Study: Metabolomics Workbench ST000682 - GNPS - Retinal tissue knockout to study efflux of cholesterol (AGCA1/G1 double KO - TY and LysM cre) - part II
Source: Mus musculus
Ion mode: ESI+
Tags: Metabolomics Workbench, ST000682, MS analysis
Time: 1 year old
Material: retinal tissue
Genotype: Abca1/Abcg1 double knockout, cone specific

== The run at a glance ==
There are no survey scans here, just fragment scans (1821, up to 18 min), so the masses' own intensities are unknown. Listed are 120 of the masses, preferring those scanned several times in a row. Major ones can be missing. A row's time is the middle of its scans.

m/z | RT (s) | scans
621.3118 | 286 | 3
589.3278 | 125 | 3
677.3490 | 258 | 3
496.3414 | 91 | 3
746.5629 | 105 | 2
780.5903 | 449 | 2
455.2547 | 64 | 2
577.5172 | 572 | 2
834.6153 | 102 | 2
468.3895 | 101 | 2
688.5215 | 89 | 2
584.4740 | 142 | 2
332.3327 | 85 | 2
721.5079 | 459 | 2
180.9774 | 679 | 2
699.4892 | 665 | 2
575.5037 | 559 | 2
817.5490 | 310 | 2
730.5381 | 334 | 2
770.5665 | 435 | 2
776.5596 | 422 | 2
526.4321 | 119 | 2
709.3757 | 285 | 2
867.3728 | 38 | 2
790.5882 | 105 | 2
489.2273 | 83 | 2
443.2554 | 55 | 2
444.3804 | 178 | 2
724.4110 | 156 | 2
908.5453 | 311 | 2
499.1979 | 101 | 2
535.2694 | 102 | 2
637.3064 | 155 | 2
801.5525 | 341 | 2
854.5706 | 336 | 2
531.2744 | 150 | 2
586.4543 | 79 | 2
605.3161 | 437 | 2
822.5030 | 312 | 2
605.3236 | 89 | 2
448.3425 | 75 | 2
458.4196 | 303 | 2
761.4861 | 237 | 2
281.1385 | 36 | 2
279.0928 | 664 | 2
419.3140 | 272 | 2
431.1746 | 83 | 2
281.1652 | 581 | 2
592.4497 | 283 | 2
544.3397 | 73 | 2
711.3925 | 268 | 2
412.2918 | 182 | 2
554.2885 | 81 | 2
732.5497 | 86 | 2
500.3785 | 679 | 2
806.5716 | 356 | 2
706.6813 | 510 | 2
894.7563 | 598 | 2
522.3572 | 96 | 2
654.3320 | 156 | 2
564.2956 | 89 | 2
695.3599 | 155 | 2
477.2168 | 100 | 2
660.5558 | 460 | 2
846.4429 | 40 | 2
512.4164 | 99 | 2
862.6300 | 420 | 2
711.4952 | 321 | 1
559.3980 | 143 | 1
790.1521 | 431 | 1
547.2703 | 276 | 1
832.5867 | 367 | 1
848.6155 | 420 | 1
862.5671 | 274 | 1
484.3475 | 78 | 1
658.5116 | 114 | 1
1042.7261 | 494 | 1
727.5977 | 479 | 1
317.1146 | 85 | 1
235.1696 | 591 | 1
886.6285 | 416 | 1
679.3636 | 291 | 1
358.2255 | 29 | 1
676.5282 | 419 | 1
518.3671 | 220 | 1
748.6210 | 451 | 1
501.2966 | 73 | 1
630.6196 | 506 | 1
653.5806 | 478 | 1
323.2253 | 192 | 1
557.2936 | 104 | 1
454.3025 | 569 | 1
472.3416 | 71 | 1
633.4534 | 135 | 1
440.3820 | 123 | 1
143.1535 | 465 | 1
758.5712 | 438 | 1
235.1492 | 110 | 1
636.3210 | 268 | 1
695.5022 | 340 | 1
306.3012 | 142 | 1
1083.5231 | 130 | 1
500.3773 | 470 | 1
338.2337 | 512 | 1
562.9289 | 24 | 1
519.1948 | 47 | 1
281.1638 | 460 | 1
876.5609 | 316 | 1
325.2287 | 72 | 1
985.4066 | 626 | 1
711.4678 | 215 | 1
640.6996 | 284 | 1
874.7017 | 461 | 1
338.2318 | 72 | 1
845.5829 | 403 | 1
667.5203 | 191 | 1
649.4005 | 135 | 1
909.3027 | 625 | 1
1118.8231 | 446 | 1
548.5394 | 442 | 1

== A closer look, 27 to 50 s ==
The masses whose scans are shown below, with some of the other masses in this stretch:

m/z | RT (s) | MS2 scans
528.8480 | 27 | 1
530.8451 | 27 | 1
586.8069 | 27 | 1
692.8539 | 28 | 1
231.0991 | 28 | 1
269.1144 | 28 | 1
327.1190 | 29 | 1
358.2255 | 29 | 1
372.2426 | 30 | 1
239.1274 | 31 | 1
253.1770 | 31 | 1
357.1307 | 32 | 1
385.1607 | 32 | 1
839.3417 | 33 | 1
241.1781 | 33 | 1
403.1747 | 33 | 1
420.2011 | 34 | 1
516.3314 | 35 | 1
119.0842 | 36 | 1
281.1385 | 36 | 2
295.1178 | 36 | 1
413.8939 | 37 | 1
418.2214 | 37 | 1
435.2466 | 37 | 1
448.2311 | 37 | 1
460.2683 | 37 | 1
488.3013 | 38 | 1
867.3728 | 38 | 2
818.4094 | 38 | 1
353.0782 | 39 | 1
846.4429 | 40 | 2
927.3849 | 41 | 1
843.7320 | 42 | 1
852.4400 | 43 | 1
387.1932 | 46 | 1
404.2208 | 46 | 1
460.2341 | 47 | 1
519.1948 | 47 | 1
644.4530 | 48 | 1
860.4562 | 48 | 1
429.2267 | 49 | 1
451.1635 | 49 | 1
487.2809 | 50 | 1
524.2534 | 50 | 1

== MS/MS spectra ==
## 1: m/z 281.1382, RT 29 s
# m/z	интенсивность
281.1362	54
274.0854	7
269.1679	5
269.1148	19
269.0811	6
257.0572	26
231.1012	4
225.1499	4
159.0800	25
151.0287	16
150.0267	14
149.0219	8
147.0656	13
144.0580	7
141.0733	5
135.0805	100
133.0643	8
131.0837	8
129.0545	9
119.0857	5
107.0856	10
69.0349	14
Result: Losses from the precursor: C6H10O4 to 135.0805. Fragments with one fitting formula: 119.0857 C9H11+, 107.0856 C8H11+.

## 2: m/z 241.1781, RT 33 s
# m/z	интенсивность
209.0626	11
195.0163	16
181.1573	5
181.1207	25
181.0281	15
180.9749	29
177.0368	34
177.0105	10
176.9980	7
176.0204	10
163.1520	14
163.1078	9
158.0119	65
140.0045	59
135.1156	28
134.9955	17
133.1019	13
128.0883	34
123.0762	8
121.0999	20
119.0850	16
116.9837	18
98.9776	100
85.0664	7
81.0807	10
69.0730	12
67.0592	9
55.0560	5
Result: No annotation.

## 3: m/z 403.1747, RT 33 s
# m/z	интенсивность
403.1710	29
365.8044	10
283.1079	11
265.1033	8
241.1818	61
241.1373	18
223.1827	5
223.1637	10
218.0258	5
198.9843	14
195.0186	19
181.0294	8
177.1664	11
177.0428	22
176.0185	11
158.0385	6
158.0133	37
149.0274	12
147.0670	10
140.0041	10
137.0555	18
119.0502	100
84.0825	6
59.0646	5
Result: The ion is C22H27O7+. A better scan would help confirm this.

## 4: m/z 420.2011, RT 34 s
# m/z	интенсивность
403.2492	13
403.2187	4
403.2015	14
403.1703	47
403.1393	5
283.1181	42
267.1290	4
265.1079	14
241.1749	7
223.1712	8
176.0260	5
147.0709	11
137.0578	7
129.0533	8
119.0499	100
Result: Tentative composition C22H30NO7+. This ion alone may not settle the call.
Annotated peaks:
  m/z 119.0499 C8H7O+
  m/z 265.1079 C14H17O5+
  m/z 283.1181 C14H19O6+

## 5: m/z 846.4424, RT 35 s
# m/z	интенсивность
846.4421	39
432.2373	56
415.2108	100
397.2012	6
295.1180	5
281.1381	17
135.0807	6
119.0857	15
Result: Fragments with one fitting formula: 135.0807 C9H11O+, 119.0857 C9H11+.

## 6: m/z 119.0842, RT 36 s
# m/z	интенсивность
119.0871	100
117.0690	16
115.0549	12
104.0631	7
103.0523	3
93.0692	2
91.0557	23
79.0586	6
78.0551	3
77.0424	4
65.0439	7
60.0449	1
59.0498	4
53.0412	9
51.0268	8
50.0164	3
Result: Fragments with one fitting formula: 117.0690 C9H9+, 93.0692 C7H9+.

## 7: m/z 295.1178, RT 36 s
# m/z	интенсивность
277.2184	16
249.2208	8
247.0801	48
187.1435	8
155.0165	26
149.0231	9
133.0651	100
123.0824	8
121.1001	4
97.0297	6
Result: The ion is C15H19O6+. A better scan would help confirm this.
Annotated peaks:
  m/z 133.0651 C9H9O+
  m/z 149.0231 C8H5O3+

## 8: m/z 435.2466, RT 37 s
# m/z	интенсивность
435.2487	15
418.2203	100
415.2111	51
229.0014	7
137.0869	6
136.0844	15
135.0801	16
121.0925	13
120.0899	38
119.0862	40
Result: Losses from the precursor: NH3 to 418.2203. Fragments with one fitting formula: 119.0862 C9H11+.

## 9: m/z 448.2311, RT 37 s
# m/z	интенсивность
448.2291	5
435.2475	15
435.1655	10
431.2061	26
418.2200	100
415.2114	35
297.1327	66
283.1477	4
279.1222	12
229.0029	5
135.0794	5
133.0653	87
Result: Tentative composition C24H34NO7+. A better scan would help confirm this.
Annotated peaks:
  m/z 133.0653 C9H9O+
  m/z 279.1222 C15H19O5+
  m/z 283.1477 C22H19+
  m/z 297.1327 C15H21O6+
  m/z 418.2200 C23H32NO6+
  m/z 431.2061 C24H31O7+
  m/z 448.2291 C24H34NO7+ precursor

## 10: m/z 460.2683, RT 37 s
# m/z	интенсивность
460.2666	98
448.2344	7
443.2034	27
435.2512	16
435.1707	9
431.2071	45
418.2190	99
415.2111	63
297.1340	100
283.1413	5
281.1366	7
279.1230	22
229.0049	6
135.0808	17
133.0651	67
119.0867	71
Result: Losses from the precursor: C2H7N to 415.2111. Fragments with one fitting formula: 135.0808 C9H11O+.

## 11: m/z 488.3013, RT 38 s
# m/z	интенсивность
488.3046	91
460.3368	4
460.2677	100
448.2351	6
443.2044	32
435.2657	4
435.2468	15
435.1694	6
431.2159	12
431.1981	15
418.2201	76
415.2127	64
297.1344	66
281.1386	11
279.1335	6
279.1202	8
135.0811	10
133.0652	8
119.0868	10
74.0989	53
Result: Losses from the precursor: C2H4 to 460.2677. Fragments with one fitting formula: 135.0811 C9H11O+. Formula candidates: C28H42NO6+, score 0.42.

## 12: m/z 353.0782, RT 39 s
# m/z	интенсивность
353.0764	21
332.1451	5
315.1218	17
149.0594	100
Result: Tentative composition C18H18KO5+. This ion alone may not settle the call.
Annotated peaks:
  m/z 149.0594 C9H9O2+
  m/z 353.0764 C18H18KO5+ precursor

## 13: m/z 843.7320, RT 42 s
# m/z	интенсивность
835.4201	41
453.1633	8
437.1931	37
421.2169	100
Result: Tentative composition C49H100N2O6P+.

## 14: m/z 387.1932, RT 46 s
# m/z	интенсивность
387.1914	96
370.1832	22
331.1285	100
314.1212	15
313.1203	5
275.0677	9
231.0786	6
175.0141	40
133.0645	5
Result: Tentative composition C21H27N2O5+. A better scan would help confirm this.
Annotated peaks:
  m/z 133.0645 C9H9O+
  m/z 275.0677 C13H11N2O5+
  m/z 331.1285 C17H19N2O5+
  m/z 387.1914 C21H27N2O5+ precursor

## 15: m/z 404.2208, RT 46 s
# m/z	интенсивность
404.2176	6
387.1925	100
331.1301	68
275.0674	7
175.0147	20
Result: Reads as metal adduct ion.

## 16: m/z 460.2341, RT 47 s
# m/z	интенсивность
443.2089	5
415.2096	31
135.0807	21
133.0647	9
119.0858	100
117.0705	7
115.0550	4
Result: Ion C25H34NO7+, likely [M+NH4]+ of C25H30O7; structure open. A better scan would help confirm this.
Annotated peaks:
  m/z 115.0550 C9H7+
  m/z 117.0705 C9H9+
  m/z 119.0858 C9H11+
  m/z 133.0647 C9H9O+
  m/z 135.0807 C9H11O+
  m/z 415.2096 C24H31O6+
  m/z 443.2089 C25H31O7+

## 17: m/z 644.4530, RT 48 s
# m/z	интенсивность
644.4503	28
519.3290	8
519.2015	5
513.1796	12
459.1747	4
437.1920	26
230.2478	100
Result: Formula candidates: C38H62NO7+, score 0.36.

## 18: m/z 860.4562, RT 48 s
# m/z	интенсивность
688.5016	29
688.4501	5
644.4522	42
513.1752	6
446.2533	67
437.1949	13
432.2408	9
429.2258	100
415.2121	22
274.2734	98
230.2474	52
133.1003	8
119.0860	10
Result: Fragments with one fitting formula: 133.1003 C10H13+, 119.0860 C9H11+.

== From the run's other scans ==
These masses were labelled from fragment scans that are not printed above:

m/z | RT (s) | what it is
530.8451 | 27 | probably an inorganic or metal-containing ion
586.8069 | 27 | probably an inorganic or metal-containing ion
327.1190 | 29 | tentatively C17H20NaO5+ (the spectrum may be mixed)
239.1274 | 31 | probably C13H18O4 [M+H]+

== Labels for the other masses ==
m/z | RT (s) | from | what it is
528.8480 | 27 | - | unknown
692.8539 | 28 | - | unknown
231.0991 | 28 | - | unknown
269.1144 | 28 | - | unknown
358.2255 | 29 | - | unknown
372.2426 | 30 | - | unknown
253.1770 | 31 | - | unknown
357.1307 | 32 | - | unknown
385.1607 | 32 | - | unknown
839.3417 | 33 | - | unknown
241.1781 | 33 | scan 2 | unknown
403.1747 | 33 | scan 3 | probably C22H27O7+
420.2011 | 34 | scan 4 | tentatively C22H30NO7+
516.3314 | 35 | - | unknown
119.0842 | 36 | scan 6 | unknown
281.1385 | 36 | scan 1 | unknown
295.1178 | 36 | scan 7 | probably C15H19O6+
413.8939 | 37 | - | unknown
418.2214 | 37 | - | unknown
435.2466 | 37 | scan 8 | unknown
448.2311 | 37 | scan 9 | tentatively C24H34NO7+
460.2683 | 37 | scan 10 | unknown
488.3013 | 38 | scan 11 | unknown
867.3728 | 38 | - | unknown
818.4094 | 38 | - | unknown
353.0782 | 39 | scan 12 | tentatively C18H18KO5+
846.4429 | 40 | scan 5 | unknown
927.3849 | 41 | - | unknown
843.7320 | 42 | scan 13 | tentatively C49H100N2O6P+
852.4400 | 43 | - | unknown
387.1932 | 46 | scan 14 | tentatively C21H27N2O5+
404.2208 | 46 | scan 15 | probably a metal adduct ion
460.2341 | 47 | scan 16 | probably C25H30O7 [M+NH4]+
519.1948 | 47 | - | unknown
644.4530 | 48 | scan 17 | unknown
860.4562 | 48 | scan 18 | unknown
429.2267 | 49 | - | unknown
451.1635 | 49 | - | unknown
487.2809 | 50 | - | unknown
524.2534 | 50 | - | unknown